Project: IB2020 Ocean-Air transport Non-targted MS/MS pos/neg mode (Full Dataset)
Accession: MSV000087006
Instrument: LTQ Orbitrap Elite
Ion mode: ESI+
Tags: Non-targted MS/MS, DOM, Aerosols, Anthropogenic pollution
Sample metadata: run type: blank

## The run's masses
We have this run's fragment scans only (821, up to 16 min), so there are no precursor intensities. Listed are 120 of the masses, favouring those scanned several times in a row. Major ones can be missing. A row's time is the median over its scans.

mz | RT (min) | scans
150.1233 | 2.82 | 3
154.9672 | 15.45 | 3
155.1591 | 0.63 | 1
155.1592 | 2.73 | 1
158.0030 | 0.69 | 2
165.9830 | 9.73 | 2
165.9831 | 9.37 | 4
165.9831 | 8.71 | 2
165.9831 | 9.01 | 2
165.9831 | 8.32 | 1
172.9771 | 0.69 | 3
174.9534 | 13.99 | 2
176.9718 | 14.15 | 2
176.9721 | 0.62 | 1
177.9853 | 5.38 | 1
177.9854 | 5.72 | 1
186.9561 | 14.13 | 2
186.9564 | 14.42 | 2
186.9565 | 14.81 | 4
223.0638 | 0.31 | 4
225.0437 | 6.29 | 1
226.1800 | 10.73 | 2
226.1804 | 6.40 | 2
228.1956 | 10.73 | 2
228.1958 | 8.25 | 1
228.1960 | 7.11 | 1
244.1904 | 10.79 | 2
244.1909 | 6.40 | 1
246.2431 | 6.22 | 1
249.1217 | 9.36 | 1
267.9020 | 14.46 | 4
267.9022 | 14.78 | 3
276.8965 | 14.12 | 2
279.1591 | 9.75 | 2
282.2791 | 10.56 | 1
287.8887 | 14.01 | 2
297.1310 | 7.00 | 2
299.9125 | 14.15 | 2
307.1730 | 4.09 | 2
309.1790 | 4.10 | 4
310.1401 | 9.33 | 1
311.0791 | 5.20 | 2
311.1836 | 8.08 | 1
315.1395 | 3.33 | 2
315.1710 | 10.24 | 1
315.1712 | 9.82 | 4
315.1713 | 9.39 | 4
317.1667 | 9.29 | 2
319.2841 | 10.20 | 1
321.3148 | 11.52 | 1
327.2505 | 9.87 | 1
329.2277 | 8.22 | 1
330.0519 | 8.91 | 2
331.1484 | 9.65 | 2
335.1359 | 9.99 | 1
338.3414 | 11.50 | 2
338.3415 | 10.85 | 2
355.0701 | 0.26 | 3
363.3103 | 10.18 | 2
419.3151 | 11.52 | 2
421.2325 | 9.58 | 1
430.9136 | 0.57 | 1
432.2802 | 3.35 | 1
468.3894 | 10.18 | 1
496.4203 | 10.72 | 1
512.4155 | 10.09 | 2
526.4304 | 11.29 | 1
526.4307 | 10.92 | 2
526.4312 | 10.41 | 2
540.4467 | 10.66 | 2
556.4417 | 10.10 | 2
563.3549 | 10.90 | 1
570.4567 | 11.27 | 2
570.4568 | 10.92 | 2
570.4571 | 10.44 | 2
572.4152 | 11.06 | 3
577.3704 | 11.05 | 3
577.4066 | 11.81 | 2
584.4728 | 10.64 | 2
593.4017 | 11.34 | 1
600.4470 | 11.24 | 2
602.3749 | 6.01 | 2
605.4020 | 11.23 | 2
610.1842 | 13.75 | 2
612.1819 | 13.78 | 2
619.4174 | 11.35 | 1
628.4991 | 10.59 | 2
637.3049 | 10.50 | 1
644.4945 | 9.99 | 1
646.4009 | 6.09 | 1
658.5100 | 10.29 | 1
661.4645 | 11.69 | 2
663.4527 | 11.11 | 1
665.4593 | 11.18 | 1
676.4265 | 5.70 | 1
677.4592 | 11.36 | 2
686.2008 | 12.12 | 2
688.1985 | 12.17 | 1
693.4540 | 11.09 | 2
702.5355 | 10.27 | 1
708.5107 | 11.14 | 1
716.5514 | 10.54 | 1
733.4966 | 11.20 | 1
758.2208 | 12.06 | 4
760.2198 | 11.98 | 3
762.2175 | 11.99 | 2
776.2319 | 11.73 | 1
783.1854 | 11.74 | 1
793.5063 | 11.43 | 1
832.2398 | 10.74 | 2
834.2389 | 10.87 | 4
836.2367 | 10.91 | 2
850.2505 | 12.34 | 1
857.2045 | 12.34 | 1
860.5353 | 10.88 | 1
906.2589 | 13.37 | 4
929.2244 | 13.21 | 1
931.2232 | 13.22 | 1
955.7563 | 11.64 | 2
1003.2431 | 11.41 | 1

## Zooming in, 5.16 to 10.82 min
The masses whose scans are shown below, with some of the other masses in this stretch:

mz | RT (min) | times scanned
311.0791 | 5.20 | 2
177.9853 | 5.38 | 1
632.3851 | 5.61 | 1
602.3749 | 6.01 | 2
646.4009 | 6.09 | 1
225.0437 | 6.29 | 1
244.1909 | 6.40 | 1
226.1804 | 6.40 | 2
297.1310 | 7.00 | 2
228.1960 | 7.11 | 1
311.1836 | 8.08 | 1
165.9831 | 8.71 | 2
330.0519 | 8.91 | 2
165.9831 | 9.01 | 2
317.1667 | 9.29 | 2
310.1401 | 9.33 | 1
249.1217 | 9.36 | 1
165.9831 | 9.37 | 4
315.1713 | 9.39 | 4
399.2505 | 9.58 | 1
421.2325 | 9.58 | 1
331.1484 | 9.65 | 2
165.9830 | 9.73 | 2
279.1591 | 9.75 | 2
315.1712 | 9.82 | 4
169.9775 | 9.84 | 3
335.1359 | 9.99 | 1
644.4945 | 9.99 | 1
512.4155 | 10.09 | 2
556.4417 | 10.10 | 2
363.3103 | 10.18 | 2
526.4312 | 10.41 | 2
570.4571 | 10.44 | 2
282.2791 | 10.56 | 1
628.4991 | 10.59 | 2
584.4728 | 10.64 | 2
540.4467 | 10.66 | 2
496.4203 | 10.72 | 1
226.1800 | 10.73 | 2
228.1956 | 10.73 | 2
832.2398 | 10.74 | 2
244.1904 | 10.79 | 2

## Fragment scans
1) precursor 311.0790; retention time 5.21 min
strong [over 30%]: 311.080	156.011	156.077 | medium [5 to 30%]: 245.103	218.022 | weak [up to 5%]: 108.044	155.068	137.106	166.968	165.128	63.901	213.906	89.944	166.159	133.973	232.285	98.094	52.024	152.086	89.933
C12H14N4O4S, seen as [M+H]+. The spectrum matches Sulfadimethoxine, COc1cc(NS(=O)(=O)c2ccc(N)cc2)nc(OC)n1 (MSI level 2). (Benzenoids / Benzene and substituted derivatives).
Annotated peaks:
- 311.080 = precursor
- 245.103 = C12H13N4O2+ (H2O2S lost)
- 218.022 = C6H8N3O4S+ (*S(=O)(=O)Nc1cc(OC)nc(OC)n1)
- 156.077 = C6H10N3O2+ (*Nc1cc(OC)nc(OC)n1)
- 156.011 = C6H6NO2S+ (*S(=O)(=O)c1ccc(N)cc1)
- 108.044 = C6H6NO+

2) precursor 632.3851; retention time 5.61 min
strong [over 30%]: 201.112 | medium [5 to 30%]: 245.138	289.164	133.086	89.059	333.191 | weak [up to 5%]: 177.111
Likely formula C28H54O14 ([M+NH4]+, ion C28H58NO14+). (p = 0.97).
Annotated peaks:
- 333.191 = C16H29O7+
- 289.164 = C14H25O6+
- 245.138 = C12H21O5+
- 201.112 = C10H17O4+
- 133.086 = C6H13O3+
- 89.059 = C4H9O2+
Ranked candidates for C28H54O14 [M+NH4]+:
- 0.13 O=C(CCCCCCC(=O)OCCOCCOCCOCCOCCO)OCCOCCOCCOCCOCCO (in silico)
- 0.06 O=C(O)CCCCCCC(=O)OCCOCCOCCOCCOCCOCCOCCOCCOCCOCCO (in silico)
- 0.81 none of these

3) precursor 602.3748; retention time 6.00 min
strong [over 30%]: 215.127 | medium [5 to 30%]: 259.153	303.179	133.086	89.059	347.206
Likely formula C27H52O13 ([M+NH4]+, ion C27H56NO13+). (p = 0.98).
Annotated peaks:
- 303.179 = C15H27O6+
- 259.153 = C13H23O5+
- 215.127 = C11H19O4+
- 133.086 = C6H13O3+
- 89.059 = C4H9O2+
Ranked candidates for C27H52O13 [M+NH4]+:
- 0.15 O=C(O)CCCCCCCC(=O)OCCOCCOCCOCCOCCOCCOCCOCCOCCO (in silico)
- 0.07 O=C(CCCCCCCC(=O)OCCOCCOCCOCCOCCO)OCCOCCOCCOCCO (in silico)
- 0.78 none of these

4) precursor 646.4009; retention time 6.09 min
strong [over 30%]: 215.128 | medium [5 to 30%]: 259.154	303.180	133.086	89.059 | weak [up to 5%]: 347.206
Likely formula C29H56O14 ([M+NH4]+, ion C29H60NO14+). (p = 0.96).
Annotated peaks:
- 347.206 = C17H31O7+
- 303.180 = C15H27O6+
- 259.154 = C13H23O5+
- 215.128 = C11H19O4+
- 133.086 = C6H13O3+
- 89.059 = C4H9O2+
Ranked candidates for C29H56O14 [M+NH4]+:
- 0.16 O=C(O)CCCCCCCC(=O)OCCOCCOCCOCCOCCOCCOCCOCCOCCOCCO (in silico)
- 0.84 none of these

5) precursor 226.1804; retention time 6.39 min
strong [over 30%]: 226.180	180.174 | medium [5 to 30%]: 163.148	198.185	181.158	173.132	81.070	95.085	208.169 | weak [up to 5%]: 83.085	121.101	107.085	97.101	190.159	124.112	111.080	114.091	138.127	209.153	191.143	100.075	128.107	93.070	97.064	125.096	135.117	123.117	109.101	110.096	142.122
Ion formula C13H24NO2+; adduct and structure open. (p = 1.00).
Annotated peaks:
- 226.180 = precursor
- 209.153 = C13H21O2+ (NH3 lost)
- 208.169 = C13H22NO+ (H2O lost)
- 198.185 = C12H24NO+ (CO lost)
- 191.143 = C13H19O+ (H2O + NH3 lost)
- 190.159 = C13H20N+ (2 H2O lost)
- 181.158 = C12H21O+ (CH3NO lost)
- 180.174 = C12H22N+ (CH2O2 lost)
- 173.132 = C13H17+ (2 H2O + NH3 lost)
- 163.148 = C12H19+ (CH5NO2 lost)
- 138.127 = C9H16N+ (C4H8O2 lost)
- 128.107 = C7H14NO+ (C6H10O lost)
- 124.112 = C8H14N+ (C5H10O2 lost)
- 121.101 = C9H13+ (C4H11NO2 lost)
- 114.091 = C6H12NO+ (C7H12O lost)
- 111.080 = C7H11O+ (C6H13NO lost)
- 107.085 = C8H11+ (C5H13NO2 lost)
- 100.075 = C5H10NO+ (C8H14O lost)
- 97.101 = C7H13+ (C6H11NO2 lost)
- 97.064 = C6H9O+ (C7H15NO lost)
- 95.085 = C7H11+ (C6H13NO2 lost)
- 93.070 = C7H9+ (C6H15NO2 lost)
- 83.085 = C6H11+ (C7H13NO2 lost)
- 81.070 = C6H9+ (C7H15NO2 lost)

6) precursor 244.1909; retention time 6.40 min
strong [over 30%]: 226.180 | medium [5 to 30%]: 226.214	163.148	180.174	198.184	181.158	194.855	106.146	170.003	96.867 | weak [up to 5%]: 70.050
Likely formula C13H25NO3 ([M+H]+, ion C13H26NO3+). (p = 0.96).
Annotated peaks:
- 226.180 = C13H24NO2+ (H2O lost)
- 198.184 = C12H24NO+ (CH2O2 lost)
- 181.158 = C12H21O+ (CH5NO2 lost)
- 180.174 = C12H22N+ (CH2O2 + H2O lost)
- 163.148 = C12H19+
Ranked candidates for C13H25NO3 [M+H]+:
- 0.08 13-amino-13-oxotridecanoic acid, NC(=O)CCCCCCCCCCCC(=O)O (in silico)
- 0.05 N-Undecanoylglycine, CCCCCCCCCCC(=O)NCC(=O)O
- 0.04 NCCCC(=O)CCCCCCCCC(=O)O (in silico)
- 0.83 none of these

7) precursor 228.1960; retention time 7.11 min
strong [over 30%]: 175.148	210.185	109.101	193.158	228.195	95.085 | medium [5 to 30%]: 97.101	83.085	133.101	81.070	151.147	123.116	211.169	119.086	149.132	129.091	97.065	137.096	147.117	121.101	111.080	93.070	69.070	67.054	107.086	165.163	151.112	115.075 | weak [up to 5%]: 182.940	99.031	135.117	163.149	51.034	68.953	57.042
Ion formula C13H26NO2+; adduct and structure open. (p = 1.00). Class: Fatty Acyls.
Annotated peaks:
- 228.195 = precursor
- 211.169 = C13H23O2+ (NH3 lost)
- 210.185 = C13H24NO+ (H2O lost)
- 193.158 = C13H21O+ (H2O + NH3 lost)
- 175.148 = C13H19+ (2 H2O + NH3 lost)
- 165.163 = C12H21+ (CH5NO2 lost)
- 163.149 = C12H19+
- 151.147 = C11H19+ (C2H7NO2 lost)
- 151.112 = C10H15O+
- 149.132 = C11H17+
- 147.117 = C11H15+
- 135.117 = C10H15+
- 133.101 = C10H13+
- 129.091 = C7H13O2+ (C6H13N lost)
- 123.116 = C9H15+ (C4H11NO2 lost)
- 121.101 = C9H13+
- 119.086 = C9H11+
- 115.075 = C6H11O2+ (C7H15N lost)
- 111.080 = C7H11O+ (C6H15NO lost)
- 109.101 = C8H13+ (C5H13NO2 lost)
- 107.086 = C8H11+
- 97.101 = C7H13+ (C6H13NO2 lost)
- 97.065 = C6H9O+ (C7H17NO lost)
- 95.085 = C7H11+ (C6H15NO2 lost)
- 93.070 = C7H9+
- 83.085 = C6H11+ (C7H15NO2 lost)
- 81.070 = C6H9+ (C7H17NO2 lost)
- 69.070 = C5H9+ (C8H17NO2 lost)
- 67.054 = C5H7+ (C8H19NO2 lost)

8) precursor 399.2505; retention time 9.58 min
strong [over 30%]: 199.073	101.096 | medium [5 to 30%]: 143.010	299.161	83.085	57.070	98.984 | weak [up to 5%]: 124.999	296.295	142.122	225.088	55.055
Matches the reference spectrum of Tri(butoxyethyl)phosphate. Formula C18H39O7P, ion [M+H]+, structure CCCCOCCOP(=O)(OCCOCCCC)OCCOCCCC. Belongs to Organic phosphoric acids and derivatives.
Annotated peaks:
- 299.161 = C12H28O6P+ (C6H12O lost)
- 225.088 = C8H18O5P+ (C10H22O2 lost)
- 199.073 = C6H16O5P+
- 143.010 = C2H8O5P+
- 124.999 = C2H6O4P+
- 101.096 = C6H13O+
- 98.984 = H4O4P+
- 83.085 = C6H11+
- 57.070 = C4H9+

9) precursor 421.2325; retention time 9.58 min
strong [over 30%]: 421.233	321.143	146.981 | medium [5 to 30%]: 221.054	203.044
Elutes with scan 8, and together they fit one molecule, C18H39O7P, as [M+H]+ there and [M+Na]+ here. That would make the ion C18H39NaO7P+.
Annotated peaks:
- 421.233 = precursor
- 321.143 = C12H27NaO6P+ (C6H12O lost)
- 221.054 = C6H15NaO5P+
- 203.044 = C6H13NaO4P+
- 146.981 = C2H5NaO4P+
Ranked candidates for C18H39O7P [M+Na]+:
- 0.17 Tri(butoxyethyl)phosphate, CCCCOCCOP(=O)(OCCOCCCC)OCCOCCCC
- 0.83 none of these

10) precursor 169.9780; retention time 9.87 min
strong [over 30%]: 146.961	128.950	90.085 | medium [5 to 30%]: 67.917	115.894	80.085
Reads as inorganic or metal-containing ion. This scan alone may not settle the call. (p = 0.75)

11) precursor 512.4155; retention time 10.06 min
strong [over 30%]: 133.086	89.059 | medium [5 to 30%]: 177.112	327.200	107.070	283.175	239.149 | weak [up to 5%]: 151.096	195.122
Likely formula C26H54O8 ([M+NH4]+, ion C26H58NO8+). (p = 0.95). Class: Organooxygen compounds.
Annotated peaks:
- 327.200 = C14H31O8+ (C12H27N lost)
- 283.175 = C12H27O7+
- 239.149 = C10H23O6+
- 177.112 = C8H17O4+
- 133.086 = C6H13O3+
- 107.070 = C4H11O3+
- 89.059 = C4H9O2+

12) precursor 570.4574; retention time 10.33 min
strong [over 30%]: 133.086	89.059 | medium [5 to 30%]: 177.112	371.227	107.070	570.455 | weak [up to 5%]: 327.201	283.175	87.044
Likely formula C29H60O9 ([M+NH4]+, ion C29H64NO9+). (p = 0.95). Class: Organooxygen compounds.
Annotated peaks:
- 570.455 = precursor
- 371.227 = C16H35O9+ (C13H29N lost)
- 327.201 = C14H31O8+
- 177.112 = C8H17O4+
- 133.086 = C6H13O3+
- 107.070 = C4H11O3+
- 89.059 = C4H9O2+
Ranked candidates for C29H60O9 [M+NH4]+:
- 0.26 CCCCCCCCCCCC(C)OCCOCCOCCOCCOCCOCCOCCOCCO
- 0.14 CCCCCCCCCCCCCOCCOCCOCCOCCOCCOCCOCCOCCO
- 0.04 CCCCCCCCCCC(CC)OCCOCCOCCOCCOCCOCCOCCOCCO (in silico)
- 0.03 CCCCCCC(CCCCCC)OCCOCCOCCOCCOCCOCCOCCOCCO (in silico)
- 0.53 none of these

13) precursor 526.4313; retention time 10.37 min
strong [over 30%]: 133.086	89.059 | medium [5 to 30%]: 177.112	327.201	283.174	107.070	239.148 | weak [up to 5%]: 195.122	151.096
Likely formula C27H56O8 ([M+NH4]+, ion C27H60NO8+). (p = 0.99). Class: Organooxygen compounds.
Annotated peaks:
- 327.201 = C14H31O8+ (C13H29N lost)
- 283.174 = C12H27O7+
- 239.148 = C10H23O6+
- 107.070 = C4H11O3+
Ranked candidates for C27H56O8 [M+NH4]+:
- 0.19 CCCCCCCCCCCCCOCCOCCOCCOCCOCCOCCOCCO
- 0.10 CCCCCCCCCCCC(C)OCCOCCOCCOCCOCCOCCOCCO (in silico)
- 0.71 none of these

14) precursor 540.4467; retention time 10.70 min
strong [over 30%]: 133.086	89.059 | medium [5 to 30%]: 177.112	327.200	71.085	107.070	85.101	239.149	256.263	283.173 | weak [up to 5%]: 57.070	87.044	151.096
Likely formula C28H58O8 ([M+NH4]+, ion C28H62NO8+). (p = 0.96). Class: Organooxygen compounds.
Annotated peaks:
- 327.200 = C14H31O8+
- 283.173 = C12H27O7+
- 256.263 = C16H34NO+
- 239.149 = C10H23O6+
- 107.070 = C4H11O3+
- 85.101 = C6H13+
- 71.085 = C5H11+
Ranked candidates for C28H58O8 [M+NH4]+:
- 0.52 CCCCCCCCCCCCCCOCCOCCOCCOCCOCCOCCOCCO
- 0.48 none of these

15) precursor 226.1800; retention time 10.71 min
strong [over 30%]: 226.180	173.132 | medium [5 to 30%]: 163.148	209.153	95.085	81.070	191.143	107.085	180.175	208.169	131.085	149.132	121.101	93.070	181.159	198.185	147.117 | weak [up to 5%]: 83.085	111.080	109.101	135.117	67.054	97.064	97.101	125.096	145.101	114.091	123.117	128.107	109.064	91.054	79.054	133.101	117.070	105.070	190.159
Ion formula C13H24NO2+; adduct and structure open. (p = 1.00).
Annotated peaks:
- 226.180 = precursor
- 209.153 = C13H21O2+ (NH3 lost)
- 208.169 = C13H22NO+ (H2O lost)
- 198.185 = C12H24NO+ (CO lost)
- 191.143 = C13H19O+ (H2O + NH3 lost)
- 181.159 = C12H21O+ (CH3NO lost)
- 180.175 = C12H22N+ (CH2O2 lost)
- 173.132 = C13H17+ (2 H2O + NH3 lost)
- 163.148 = C12H19+ (CH5NO2 lost)
- 149.132 = C11H17+ (C2H7NO2 lost)
- 147.117 = C11H15+
- 145.101 = C11H13+
- 135.117 = C10H15+ (C3H9NO2 lost)
- 131.085 = C10H11+
- 125.096 = C8H13O+ (C5H11NO lost)
- 121.101 = C9H13+ (C4H11NO2 lost)
- 114.091 = C6H12NO+ (C7H12O lost)
- 111.080 = C7H11O+ (C6H13NO lost)
- 109.101 = C8H13+ (C5H11NO2 lost)
- 107.085 = C8H11+ (C5H13NO2 lost)
- 97.101 = C7H13+ (C6H11NO2 lost)
- 97.064 = C6H9O+ (C7H15NO lost)
- 95.085 = C7H11+ (C6H13NO2 lost)
- 93.070 = C7H9+ (C6H15NO2 lost)
- 83.085 = C6H11+ (C7H13NO2 lost)
- 81.070 = C6H9+ (C7H15NO2 lost)
- 67.054 = C5H7+ (C8H17NO2 lost)

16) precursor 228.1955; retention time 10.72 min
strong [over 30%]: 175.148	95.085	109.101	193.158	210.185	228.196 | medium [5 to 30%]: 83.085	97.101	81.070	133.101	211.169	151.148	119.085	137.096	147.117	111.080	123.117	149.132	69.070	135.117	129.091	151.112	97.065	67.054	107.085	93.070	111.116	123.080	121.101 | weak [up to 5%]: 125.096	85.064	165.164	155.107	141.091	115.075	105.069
Ion formula C13H26NO2+; adduct and structure open. (p = 1.00). Class: Fatty Acyls.
Annotated peaks:
- 228.196 = precursor
- 211.169 = C13H23O2+ (NH3 lost)
- 210.185 = C13H24NO+ (H2O lost)
- 193.158 = C13H21O+ (H2O + NH3 lost)
- 175.148 = C13H19+ (2 H2O + NH3 lost)
- 151.148 = C11H19+ (C2H7NO2 lost)
- 151.112 = C10H15O+
- 149.132 = C11H17+
- 147.117 = C11H15+
- 135.117 = C10H15+
- 133.101 = C10H13+
- 129.091 = C7H13O2+ (C6H13N lost)
- 125.096 = C8H13O+ (C5H13NO lost)
- 123.117 = C9H15+ (C4H11NO2 lost)
- 123.080 = C8H11O+
- 121.101 = C9H13+
- 119.085 = C9H11+
- 111.116 = C8H15+ (C5H11NO2 lost)
- 111.080 = C7H11O+ (C6H15NO lost)
- 109.101 = C8H13+ (C5H13NO2 lost)
- 107.085 = C8H11+
- 97.101 = C7H13+ (C6H13NO2 lost)
- 97.065 = C6H9O+ (C7H17NO lost)
- 95.085 = C7H11+ (C6H15NO2 lost)
- 93.070 = C7H9+
- 83.085 = C6H11+ (C7H15NO2 lost)
- 81.070 = C6H9+ (C7H17NO2 lost)
- 69.070 = C5H9+ (C8H17NO2 lost)
- 67.054 = C5H7+ (C8H19NO2 lost)

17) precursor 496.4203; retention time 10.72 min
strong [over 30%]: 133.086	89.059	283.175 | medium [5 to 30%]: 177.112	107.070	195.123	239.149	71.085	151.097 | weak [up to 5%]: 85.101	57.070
Likely formula C26H54O7 ([M+NH4]+, ion C26H58NO7+). (p = 0.90). Class: Organooxygen compounds.
Annotated peaks:
- 283.175 = C12H27O7+
- 239.149 = C10H23O6+
- 195.123 = C8H19O5+
- 151.097 = C6H15O4+
- 107.070 = C4H11O3+
- 85.101 = C6H13+
- 71.085 = C5H11+

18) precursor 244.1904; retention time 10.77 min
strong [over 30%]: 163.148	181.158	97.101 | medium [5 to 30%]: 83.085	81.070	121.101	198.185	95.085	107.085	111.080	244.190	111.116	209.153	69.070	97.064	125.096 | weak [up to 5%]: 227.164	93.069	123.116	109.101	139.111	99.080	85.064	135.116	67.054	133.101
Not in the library, but it fragments like Brassylic acid (O=C(O)CCCCCCCCCCCC(=O)O) offset by -0.9840 = +HN -O. Formula C13H25NO3, [M+H]+. Suggests O replaced by NH (such as acid to amide). The scaffold is a hypothesis.
Annotated peaks:
- 244.190 = precursor
- 227.164 = C13H23O3+ (NH3 lost)
- 209.153 = C13H21O2+ (H2O + NH3 lost)
- 198.185 = C12H24NO+ (CH2O2 lost)
- 181.158 = C12H21O+ (CH5NO2 lost)
- 163.148 = C12H19+
- 139.111 = C9H15O+ (C4H11NO2 lost)
- 135.116 = C10H15+
- 125.096 = C8H13O+ (C5H13NO2 lost)
- 123.116 = C9H15+ (C4H11NO3 lost)
- 121.101 = C9H13+
- 111.080 = C7H11O+ (C6H15NO2 lost)
- 109.101 = C8H13+ (C5H13NO3 lost)
- 107.085 = C8H11+
- 97.101 = C7H13+ (C6H13NO3 lost)
- 97.064 = C6H9O+ (C7H17NO2 lost)
- 95.085 = C7H11+ (C6H15NO3 lost)
- 93.069 = C7H9+
- 85.064 = C5H9O+ (C8H17NO2 lost)
- 83.085 = C6H11+ (C7H15NO3 lost)
- 81.070 = C6H9+ (C7H17NO3 lost)
- 69.070 = C5H9+ (C8H17NO3 lost)
- 67.054 = C5H7+ (C8H19NO3 lost)

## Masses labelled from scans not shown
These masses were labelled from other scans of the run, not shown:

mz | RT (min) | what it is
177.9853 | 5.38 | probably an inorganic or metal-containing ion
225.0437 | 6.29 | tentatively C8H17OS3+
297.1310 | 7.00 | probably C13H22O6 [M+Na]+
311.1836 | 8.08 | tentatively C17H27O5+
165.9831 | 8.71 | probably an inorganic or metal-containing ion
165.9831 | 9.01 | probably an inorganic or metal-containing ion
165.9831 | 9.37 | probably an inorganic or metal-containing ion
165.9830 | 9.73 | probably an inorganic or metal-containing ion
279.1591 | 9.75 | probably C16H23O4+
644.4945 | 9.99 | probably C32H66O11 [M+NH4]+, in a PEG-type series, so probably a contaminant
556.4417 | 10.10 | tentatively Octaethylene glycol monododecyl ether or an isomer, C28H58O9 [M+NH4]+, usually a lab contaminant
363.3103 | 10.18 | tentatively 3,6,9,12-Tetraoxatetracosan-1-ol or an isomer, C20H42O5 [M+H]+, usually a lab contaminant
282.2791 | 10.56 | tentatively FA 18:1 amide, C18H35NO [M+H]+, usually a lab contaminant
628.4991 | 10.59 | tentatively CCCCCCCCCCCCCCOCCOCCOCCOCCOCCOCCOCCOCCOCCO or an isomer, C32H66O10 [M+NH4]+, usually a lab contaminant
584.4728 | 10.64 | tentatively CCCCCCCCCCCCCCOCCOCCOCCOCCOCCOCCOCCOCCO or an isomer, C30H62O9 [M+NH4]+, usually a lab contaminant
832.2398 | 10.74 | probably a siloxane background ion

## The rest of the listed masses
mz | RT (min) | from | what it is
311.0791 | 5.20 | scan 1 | putatively Sulfadimethoxine, C12H14N4O4S [M+H]+, often an added standard
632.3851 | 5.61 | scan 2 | probably C28H54O14 [M+NH4]+
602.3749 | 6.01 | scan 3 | probably C27H52O13 [M+NH4]+
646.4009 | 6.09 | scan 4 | probably C29H56O14 [M+NH4]+
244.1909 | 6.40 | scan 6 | probably C13H25NO3 [M+H]+
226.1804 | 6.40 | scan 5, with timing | probably [M+H-H2O]+ of the molecule that gives 244.1909 (C13H25NO3)
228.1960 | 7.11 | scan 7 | C13H26NO2+
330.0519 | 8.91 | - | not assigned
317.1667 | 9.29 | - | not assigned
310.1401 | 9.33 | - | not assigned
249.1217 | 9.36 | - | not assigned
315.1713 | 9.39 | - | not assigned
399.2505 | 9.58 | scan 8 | putatively Tri(butoxyethyl)phosphate, C18H39O7P [M+H]+, usually a lab contaminant
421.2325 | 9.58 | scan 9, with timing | probably [M+Na]+ of the molecule that gives 399.2505 (putatively Tri(butoxyethyl)phosphate), usually a lab contaminant
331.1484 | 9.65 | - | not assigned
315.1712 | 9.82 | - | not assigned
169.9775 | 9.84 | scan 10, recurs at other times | probably an inorganic or metal-containing ion (perhaps background, or a peak's tail)
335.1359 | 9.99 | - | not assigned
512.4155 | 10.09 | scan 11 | probably C26H54O8 [M+NH4]+, in a PEG-type series, so probably a contaminant
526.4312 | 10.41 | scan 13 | probably C27H56O8 [M+NH4]+
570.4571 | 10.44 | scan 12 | probably C29H60O9 [M+NH4]+
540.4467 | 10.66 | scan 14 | probably C28H58O8 [M+NH4]+
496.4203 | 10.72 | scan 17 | probably C26H54O7 [M+NH4]+
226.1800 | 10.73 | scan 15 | C13H24NO2+
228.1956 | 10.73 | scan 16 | C13H26NO2+
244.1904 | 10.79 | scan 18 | probably C13H25NO3 [M+H]+

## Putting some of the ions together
- At 6.40 min, 2 masses probably come from one molecule, C13H25NO3: 244.1909 [M+H]+ and 226.1804 [M+H-H2O]+.
- At 9.58 min, 2 masses probably come from one molecule, putatively Tri(butoxyethyl)phosphate (C18H39O7P), usually a lab contaminant: 399.2505 [M+H]+ and 421.2325 [M+Na]+.